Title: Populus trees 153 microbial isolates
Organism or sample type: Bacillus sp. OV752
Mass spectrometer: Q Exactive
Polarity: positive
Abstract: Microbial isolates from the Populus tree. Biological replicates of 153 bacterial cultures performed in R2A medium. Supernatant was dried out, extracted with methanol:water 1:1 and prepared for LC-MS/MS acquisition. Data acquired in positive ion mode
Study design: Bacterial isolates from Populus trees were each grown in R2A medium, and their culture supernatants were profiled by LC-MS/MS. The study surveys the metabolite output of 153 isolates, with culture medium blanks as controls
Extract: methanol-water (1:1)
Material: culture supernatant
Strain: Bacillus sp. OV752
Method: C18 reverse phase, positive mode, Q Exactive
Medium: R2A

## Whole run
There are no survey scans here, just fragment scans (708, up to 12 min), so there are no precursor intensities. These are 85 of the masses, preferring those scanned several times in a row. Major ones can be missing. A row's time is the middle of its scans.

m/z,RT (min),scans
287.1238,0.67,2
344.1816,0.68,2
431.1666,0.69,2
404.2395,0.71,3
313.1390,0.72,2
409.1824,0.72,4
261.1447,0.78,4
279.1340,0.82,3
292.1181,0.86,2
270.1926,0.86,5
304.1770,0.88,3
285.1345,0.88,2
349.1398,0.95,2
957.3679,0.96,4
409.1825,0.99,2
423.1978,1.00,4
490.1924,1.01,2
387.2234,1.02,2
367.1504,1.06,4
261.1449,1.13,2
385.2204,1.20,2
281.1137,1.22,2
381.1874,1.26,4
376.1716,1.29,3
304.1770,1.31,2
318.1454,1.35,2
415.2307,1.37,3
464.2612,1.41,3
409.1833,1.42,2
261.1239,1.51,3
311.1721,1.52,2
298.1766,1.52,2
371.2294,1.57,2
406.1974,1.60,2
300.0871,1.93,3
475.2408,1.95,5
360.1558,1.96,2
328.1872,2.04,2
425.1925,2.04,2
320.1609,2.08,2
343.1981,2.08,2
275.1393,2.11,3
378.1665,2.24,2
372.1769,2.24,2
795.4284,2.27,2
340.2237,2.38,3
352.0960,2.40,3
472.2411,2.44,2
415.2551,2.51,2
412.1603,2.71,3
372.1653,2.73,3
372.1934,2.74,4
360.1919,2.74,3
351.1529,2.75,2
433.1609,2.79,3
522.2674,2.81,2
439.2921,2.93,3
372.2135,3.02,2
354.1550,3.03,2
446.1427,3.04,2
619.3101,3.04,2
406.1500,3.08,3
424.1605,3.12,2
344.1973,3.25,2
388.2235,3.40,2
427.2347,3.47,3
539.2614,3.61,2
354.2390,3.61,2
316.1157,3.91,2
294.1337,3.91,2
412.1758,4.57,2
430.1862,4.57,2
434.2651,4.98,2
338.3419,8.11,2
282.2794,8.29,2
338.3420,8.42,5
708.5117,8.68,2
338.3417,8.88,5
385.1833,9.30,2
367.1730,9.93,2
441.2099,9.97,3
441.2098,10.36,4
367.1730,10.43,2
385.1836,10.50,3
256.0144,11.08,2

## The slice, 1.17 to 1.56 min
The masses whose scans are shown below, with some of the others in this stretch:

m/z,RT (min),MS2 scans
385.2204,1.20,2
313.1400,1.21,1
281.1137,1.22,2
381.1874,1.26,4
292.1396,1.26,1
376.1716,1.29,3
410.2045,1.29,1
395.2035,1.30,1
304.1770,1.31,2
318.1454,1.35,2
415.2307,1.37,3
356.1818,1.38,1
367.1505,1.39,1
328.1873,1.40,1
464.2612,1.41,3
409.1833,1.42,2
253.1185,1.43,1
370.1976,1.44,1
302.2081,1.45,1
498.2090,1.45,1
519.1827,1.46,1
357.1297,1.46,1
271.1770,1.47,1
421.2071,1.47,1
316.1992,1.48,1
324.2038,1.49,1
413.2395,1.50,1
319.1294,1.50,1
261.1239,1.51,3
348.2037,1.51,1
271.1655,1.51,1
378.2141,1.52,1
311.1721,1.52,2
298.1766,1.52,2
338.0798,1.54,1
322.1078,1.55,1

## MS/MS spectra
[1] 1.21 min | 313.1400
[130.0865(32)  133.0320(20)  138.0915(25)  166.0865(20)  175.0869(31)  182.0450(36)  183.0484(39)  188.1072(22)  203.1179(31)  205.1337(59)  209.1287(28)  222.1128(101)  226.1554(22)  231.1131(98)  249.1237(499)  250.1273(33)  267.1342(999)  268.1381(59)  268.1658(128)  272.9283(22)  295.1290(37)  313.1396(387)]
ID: Ion C14H21N2O6+, likely [M+H]+ of C14H20N2O6; structure open. Estimated probability 0.96. Likely class: Carboxylic acids and derivatives.
Peak formulas, by exact mass: 313.1396 = precursor | 267.1342 = C13H19N2O4+ | 249.1237 = C13H17N2O3+ | 231.1131 = C13H15N2O2+ | 222.1128 = C12H16NO3+ | 205.1337 = C12H17N2O+

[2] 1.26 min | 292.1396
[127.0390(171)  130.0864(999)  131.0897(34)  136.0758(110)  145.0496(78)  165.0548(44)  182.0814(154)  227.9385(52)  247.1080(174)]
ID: Tentative composition C12H22NO7+. Estimated probability 0.70.
Peak formulas, by exact mass: 182.0814 = C9H12NO3+ | 165.0548 = C9H9O3+ | 145.0496 = C6H9O4+ | 136.0758 = C8H10NO+ | 130.0864 = C6H12NO2+ | 127.0390 = C6H7O3+

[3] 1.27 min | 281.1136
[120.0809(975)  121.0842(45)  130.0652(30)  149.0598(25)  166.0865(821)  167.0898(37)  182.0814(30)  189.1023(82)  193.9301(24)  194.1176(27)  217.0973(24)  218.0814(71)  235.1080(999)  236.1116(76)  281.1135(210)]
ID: C13H16N2O5, [M+H]+: Asp-Phe or an isomer (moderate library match). NC(CC(=O)O)C(=O)NC(Cc1ccccc1)C(=O)O. (Organic acids and derivatives > Carboxylic acids and derivatives).
Peak formulas, by exact mass: 281.1135 = precursor | 235.1080 = C12H15N2O3+ | 217.0973 = C12H13N2O2+ | 166.0865 = C9H12NO2+ | 149.0598 = C9H9O2+ | 130.0652 = C9H8N+

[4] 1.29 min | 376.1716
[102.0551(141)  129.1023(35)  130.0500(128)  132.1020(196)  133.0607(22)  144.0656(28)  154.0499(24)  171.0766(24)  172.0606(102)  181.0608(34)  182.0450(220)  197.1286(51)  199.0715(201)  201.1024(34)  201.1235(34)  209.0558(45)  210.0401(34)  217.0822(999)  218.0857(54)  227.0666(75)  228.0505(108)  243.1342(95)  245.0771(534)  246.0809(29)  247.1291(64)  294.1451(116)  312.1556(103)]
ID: Ion C15H26N3O8+, likely [M+H]+ of C15H25N3O8; structure open. Estimated probability 1.00.
Peak formulas, by exact mass: 312.1556 = C14H22N3O5+ | 294.1451 = C14H20N3O4+ | 247.1291 = C10H19N2O5+ | 245.0771 = C9H13N2O6+ | 243.1342 = C11H19N2O4+ | 228.0505 = C9H10NO6+ | 227.0666 = C9H11N2O5+ | 217.0822 = C8H13N2O5+ | 199.0715 = C8H11N2O4+ | 197.1286 = C10H17N2O2+ | 182.0450 = C8H8NO4+ | 172.0606 = C7H10NO4+ | 132.1020 = C6H14NO2+ | 130.0500 = C5H8NO3+ | 102.0551 = C4H8NO2+

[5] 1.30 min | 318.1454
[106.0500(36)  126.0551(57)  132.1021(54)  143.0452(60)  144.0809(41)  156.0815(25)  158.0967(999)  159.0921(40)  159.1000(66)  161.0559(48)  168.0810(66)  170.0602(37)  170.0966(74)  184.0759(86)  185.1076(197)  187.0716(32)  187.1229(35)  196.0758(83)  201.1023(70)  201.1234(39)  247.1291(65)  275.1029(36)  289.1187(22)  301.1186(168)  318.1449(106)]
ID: Ion C16H20N3O4+, likely [M+H]+ of C16H19N3O4; structure open. Estimated probability 0.99. Likely class: Harmala alkaloids.
Peak formulas, by exact mass: 318.1449 = precursor | 301.1186 = C16H17N2O4+ | 201.1023 = C12H13N2O+ | 196.0758 = C13H10NO+ | 185.1076 = C12H13N2+ | 184.0759 = C12H10NO+ | 170.0966 = C12H12N+ | 168.0810 = C12H10N+ | 161.0559 = C5H9N2O4+ | 158.0967 = C11H12N+ | 144.0809 = C10H10N+ | 143.0452 = C5H7N2O3+ | 132.1021 = C6H14NO2+ | 126.0551 = C6H8NO2+
Chance of each structure for C16H19N3O4 [M+H]+: CC1NC(C(=O)NC(CO)C(=O)O)Cc2c1[nH]c1ccccc21 (in silico), p=14% | none of these, p=86%

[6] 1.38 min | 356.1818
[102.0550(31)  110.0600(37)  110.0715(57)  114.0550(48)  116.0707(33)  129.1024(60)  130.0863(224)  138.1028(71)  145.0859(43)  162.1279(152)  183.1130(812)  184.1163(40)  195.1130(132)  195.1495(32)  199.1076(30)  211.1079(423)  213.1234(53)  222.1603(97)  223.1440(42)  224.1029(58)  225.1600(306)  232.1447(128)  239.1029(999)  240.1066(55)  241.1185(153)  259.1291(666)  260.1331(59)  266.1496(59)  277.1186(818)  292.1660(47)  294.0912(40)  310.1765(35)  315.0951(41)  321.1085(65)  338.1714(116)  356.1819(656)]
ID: Ion C16H26N3O6+, likely [M+H]+ of C16H25N3O6; structure open. Estimated probability 0.92.
Peak formulas, by exact mass: 356.1819 = precursor | 338.1714 = C16H24N3O5+ | 292.1660 = C15H22N3O3+ | 277.1186 = C14H17N2O4+ | 266.1496 = C13H20N3O3+ | 259.1291 = C11H19N2O5+ | 241.1185 = C11H17N2O4+ | 239.1029 = C11H15N2O4+ | 232.1447 = C13H18N3O+ | 225.1600 = C12H21N2O2+ | 224.1029 = C10H14N3O3+ | 223.1440 = C12H19N2O2+ | 222.1603 = C12H20N3O+ | 213.1234 = C10H17N2O3+ | 211.1079 = C10H15N2O3+ | 195.1130 = C10H15N2O2+ | 183.1130 = C9H15N2O2+ | 162.1279 = C11H16N+ | 145.0859 = C7H13O3+ | 138.1028 = C7H12N3+ | 130.0863 = C6H12NO2+ | 129.1024 = C6H13N2O+ | 114.0550 = C5H8NO2+ | 110.0715 = C5H8N3+

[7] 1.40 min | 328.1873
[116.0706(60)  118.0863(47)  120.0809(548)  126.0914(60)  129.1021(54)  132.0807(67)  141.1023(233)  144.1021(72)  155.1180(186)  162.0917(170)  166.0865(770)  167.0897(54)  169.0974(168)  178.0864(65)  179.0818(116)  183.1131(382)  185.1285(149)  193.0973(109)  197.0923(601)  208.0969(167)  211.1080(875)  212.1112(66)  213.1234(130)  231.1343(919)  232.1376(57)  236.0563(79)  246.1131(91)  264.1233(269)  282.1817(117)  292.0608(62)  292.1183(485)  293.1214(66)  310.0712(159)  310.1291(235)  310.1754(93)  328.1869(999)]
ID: Tentative composition C15H26N3O5+. Estimated probability 0.81. Likely class: Carboxylic acids and derivatives.
Peak formulas, by exact mass: 328.1869 = precursor | 310.1754 = C15H24N3O4+ | 282.1817 = C14H24N3O3+ | 264.1233 = C14H18NO4+ | 246.1131 = C14H16NO3+ | 231.1343 = C10H19N2O4+ | 213.1234 = C10H17N2O3+ | 211.1080 = C10H15N2O3+ | 208.0969 = C11H14NO3+ | 197.0923 = C9H13N2O3+ | 193.0973 = C10H13N2O2+ | 185.1285 = C9H17N2O2+ | 183.1131 = C9H15N2O2+ | 179.0818 = C9H11N2O2+ | 178.0864 = C10H12NO2+ | 169.0974 = C8H13N2O2+ | 166.0865 = C9H12NO2+ | 162.0917 = C10H12NO+ | 155.1180 = C8H15N2O+ | 144.1021 = C7H14NO2+ | 141.1023 = C7H13N2O+ | 132.0807 = C9H10N+ | 129.1021 = C6H13N2O+ | 126.0914 = C7H12NO+ | 118.0863 = C5H12NO2+ | 116.0706 = C5H10NO2+
Chance of each structure for C15H25N3O5 [M+H]+: Zelquistinel, CC(O)C(C(N)=O)N1CC2(CCCN2C(=O)OC(C)(C)C)C1=O, p=12% | CC(C)C(NC(=O)C1CC(O)CN1C(=O)C1CCCN1)C(=O)O (in silico), p=3% | none of these, p=85%

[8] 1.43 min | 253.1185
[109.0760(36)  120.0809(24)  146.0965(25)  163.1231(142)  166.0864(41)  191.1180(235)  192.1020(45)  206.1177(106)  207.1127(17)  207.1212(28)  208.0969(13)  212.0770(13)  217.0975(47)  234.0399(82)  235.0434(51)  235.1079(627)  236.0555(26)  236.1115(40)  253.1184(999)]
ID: Composition C12H17N2O4+; not identified further. Estimated probability 0.99.
Peak formulas, by exact mass: 253.1184 = precursor | 235.1079 = C12H15N2O3+ | 217.0975 = C12H13N2O2+ | 192.1020 = C11H14NO2+ | 191.1180 = C11H15N2O+ | 166.0864 = C9H12NO2+ | 163.1231 = C10H15N2+ | 146.0965 = C10H12N+ | 109.0760 = C6H9N2+

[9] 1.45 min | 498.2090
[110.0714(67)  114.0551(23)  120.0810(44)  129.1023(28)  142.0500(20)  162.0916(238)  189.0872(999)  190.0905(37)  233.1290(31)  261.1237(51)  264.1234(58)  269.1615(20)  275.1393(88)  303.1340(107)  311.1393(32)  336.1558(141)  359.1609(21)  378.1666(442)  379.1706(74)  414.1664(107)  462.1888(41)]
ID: Ion C22H32N3O10+, likely [M+H]+ of C22H31N3O10; structure open. Estimated probability 0.90.
Peak formulas, by exact mass: 462.1888 = C22H28N3O8+ | 414.1664 = C21H24N3O6+ | 378.1666 = C18H24N3O6+ | 336.1558 = C16H22N3O5+ | 303.1340 = C16H19N2O4+ | 275.1393 = C15H19N2O3+ | 264.1234 = C14H18NO4+ | 261.1237 = C14H17N2O3+ | 189.0872 = C7H13N2O4+ | 162.0916 = C10H12NO+ | 110.0714 = C5H8N3+

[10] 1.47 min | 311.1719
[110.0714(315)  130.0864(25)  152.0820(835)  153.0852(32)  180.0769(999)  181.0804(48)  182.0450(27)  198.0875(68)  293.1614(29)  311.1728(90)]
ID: Ion C14H23N4O4+, likely [M+H]+ of C14H22N4O4; structure open. Estimated probability 0.99.
Peak formulas, by exact mass: 311.1728 = precursor | 198.0875 = C8H12N3O3+ | 180.0769 = C8H10N3O2+ | 152.0820 = C7H10N3O+ | 110.0714 = C5H8N3+
Chance of each structure for C14H22N4O4 [M+H]+: CC(=O)NC(Cc1cnc[nH]1)C(=O)NC(CC(C)C)C(=O)O (in silico), p=6% | CCC(C)C(NC(=O)C(Cc1cnc[nH]1)NC(C)=O)C(=O)O (in silico), p=5% | none of these, p=89%

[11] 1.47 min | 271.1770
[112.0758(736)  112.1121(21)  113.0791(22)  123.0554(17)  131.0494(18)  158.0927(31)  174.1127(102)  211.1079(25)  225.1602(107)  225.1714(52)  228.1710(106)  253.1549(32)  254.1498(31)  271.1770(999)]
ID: Tentative composition C12H23N4O3+. Estimated probability 0.59.
Peak formulas, by exact mass: 271.1770 = precursor | 254.1498 = C12H20N3O3+ | 228.1710 = C11H22N3O2+ | 225.1714 = C11H21N4O+ | 174.1127 = C8H16NO3+ | 158.0927 = C6H12N3O2+ | 112.0758 = C6H10NO+

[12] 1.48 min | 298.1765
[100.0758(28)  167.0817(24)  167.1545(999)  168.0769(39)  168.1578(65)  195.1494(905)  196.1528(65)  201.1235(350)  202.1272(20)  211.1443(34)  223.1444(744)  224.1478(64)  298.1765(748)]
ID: Tentative composition C14H24N3O4+. Estimated probability 0.52.
Peak formulas, by exact mass: 298.1765 = precursor | 223.1444 = C12H19N2O2+ | 201.1235 = C9H17N2O3+ | 195.1494 = C11H19N2O+ | 167.1545 = C10H19N2+

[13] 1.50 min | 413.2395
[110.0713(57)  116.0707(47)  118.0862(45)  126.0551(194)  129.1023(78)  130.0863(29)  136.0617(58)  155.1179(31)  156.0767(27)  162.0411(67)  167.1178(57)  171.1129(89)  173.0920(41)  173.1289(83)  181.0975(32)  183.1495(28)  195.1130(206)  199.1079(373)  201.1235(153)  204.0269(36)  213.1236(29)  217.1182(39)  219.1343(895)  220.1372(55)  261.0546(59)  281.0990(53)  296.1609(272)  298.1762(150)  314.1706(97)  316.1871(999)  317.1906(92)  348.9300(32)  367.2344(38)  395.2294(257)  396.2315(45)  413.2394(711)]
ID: Ion C19H33N4O6+, likely [M+H]+ of C19H32N4O6; structure open. Estimated probability 0.98. Likely class: Polypeptides.
Peak formulas, by exact mass: 413.2394 = precursor | 395.2294 = C19H31N4O5+ | 316.1871 = C14H26N3O5+ | 314.1706 = C14H24N3O5+ | 298.1762 = C14H24N3O4+ | 296.1609 = C14H22N3O4+ | 219.1343 = C9H19N2O4+ | 201.1235 = C9H17N2O3+ | 199.1079 = C9H15N2O3+ | 195.1130 = C10H15N2O2+ | 173.1289 = C8H17N2O2+ | 173.0920 = C7H13N2O3+ | 171.1129 = C8H15N2O2+ | 167.1178 = C9H15N2O+ | 129.1023 = C6H13N2O+ | 126.0551 = C6H8NO2+ | 118.0862 = C5H12NO2+ | 116.0707 = C5H10NO2+ | 110.0713 = C5H8N3+
Chance of each structure for C19H32N4O6 [M+H]+: CC(C)C(NC(=O)C(NC(=O)C1CCCN1C(=O)C1CCCN1)C(C)O)C(=O)O (in silico), p=20% | none of these, p=80%

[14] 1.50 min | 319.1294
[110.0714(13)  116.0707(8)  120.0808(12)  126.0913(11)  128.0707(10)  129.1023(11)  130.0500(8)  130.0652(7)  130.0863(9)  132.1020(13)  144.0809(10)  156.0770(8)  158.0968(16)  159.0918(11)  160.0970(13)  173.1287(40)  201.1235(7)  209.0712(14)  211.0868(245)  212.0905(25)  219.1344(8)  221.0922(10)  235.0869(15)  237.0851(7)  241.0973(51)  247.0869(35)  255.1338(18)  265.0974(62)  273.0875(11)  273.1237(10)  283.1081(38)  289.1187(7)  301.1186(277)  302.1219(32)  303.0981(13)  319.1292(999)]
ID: Tentative composition C16H19N2O5+. Estimated probability 0.65.
Peak formulas, by exact mass: 319.1292 = precursor | 303.0981 = C15H15N2O5+ | 301.1186 = C16H17N2O4+ | 283.1081 = C16H15N2O3+ | 265.0974 = C16H13N2O2+ | 247.0869 = C16H11N2O+ | 241.0973 = C14H13N2O2+ | 235.0869 = C15H11N2O+ | 211.0868 = C13H11N2O+ | 209.0712 = C13H9N2O+ | 160.0970 = C7H14NO3+ | 158.0968 = C11H12N+ | 132.1020 = C6H14NO2+

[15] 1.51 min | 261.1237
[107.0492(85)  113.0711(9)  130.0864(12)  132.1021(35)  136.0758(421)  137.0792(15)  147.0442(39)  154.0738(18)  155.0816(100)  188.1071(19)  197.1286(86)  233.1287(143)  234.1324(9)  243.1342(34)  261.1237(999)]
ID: Level 3: C14H16N2O3 | [M+H]+ | cyclo(tyrosyl-prolyl) or isomer | O=C1C(Cc2ccc(O)cc2)N=C(O)C2CCCN12.
Peak formulas, by exact mass: 261.1237 = precursor | 233.1287 = C13H17N2O2+ | 188.1071 = C12H14NO+ | 155.0816 = C7H11N2O2+ | 147.0442 = C9H7O2+ | 136.0758 = C8H10NO+ | 113.0711 = C5H9N2O+ | 107.0492 = C7H7O+

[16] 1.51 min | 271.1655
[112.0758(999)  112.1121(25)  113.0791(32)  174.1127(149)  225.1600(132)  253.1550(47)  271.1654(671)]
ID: Ion C13H23N2O4+, likely [M+H]+ of C13H22N2O4; structure open. Estimated probability 0.98. Likely class: Carboxylic acids and derivatives.
Peak formulas, by exact mass: 271.1654 = precursor | 253.1550 = C13H21N2O3+ | 225.1600 = C12H21N2O2+ | 174.1127 = C8H16NO3+ | 112.0758 = C6H10NO+

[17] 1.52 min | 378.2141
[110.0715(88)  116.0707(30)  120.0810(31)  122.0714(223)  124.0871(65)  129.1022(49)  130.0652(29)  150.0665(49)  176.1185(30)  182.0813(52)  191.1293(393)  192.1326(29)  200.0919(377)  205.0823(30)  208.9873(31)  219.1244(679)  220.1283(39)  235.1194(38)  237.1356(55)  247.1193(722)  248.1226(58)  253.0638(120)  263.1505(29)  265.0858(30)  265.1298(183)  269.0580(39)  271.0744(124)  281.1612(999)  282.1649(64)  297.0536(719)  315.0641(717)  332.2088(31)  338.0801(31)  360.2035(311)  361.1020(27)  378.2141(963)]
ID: Ion C18H28N5O4+, likely [M+H]+ of C18H27N5O4; structure open. Estimated probability 0.82.
Peak formulas, by exact mass: 378.2141 = precursor | 360.2035 = C18H26N5O3+ | 281.1612 = C13H21N4O3+ | 265.1298 = C12H17N4O3+ | 247.1193 = C12H15N4O2+ | 237.1356 = C11H17N4O2+ | 219.1244 = C11H15N4O+ | 200.0919 = C9H14NO4+ | 191.1293 = C10H15N4+ | 182.0813 = C9H12NO3+ | 150.0665 = C7H8N3O+ | 129.1022 = C6H13N2O+ | 124.0871 = C6H10N3+ | 122.0714 = C6H8N3+ | 110.0715 = C5H8N3+

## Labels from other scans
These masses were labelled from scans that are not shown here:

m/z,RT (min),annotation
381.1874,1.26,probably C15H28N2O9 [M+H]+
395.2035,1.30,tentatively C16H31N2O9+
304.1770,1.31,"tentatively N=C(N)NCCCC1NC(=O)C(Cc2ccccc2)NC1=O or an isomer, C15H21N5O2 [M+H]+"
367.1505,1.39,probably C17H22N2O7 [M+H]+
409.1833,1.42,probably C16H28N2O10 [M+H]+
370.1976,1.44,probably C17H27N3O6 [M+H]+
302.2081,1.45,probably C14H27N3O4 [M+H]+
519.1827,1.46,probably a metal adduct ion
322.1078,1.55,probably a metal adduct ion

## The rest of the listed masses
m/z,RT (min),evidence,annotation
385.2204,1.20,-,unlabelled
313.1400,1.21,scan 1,probably C14H20N2O6 [M+H]+
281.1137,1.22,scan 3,"tentatively Asp-Phe or an isomer, C13H16N2O5 [M+H]+"
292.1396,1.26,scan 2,tentatively C12H22NO7+
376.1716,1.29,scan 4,probably C15H25N3O8 [M+H]+
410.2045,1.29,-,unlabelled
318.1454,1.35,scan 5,probably C16H19N3O4 [M+H]+
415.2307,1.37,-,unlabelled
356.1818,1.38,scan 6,probably C16H25N3O6 [M+H]+
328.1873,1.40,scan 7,tentatively C15H26N3O5+
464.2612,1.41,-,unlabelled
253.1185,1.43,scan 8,C12H17N2O4+
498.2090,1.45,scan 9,probably C22H31N3O10 [M+H]+
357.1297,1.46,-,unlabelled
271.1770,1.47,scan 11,tentatively C12H23N4O3+
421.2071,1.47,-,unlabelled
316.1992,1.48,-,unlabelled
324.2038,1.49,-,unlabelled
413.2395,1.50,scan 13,probably C19H32N4O6 [M+H]+
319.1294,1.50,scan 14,tentatively C16H19N2O5+
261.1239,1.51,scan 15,"tentatively cyclo(tyrosyl-prolyl) or an isomer, C14H16N2O3 [M+H]+"
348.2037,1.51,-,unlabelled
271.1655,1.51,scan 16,probably C13H22N2O4 [M+H]+
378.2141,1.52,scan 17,probably C18H27N5O4 [M+H]+
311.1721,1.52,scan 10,probably C14H22N4O4 [M+H]+
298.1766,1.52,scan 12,tentatively C14H24N3O4+
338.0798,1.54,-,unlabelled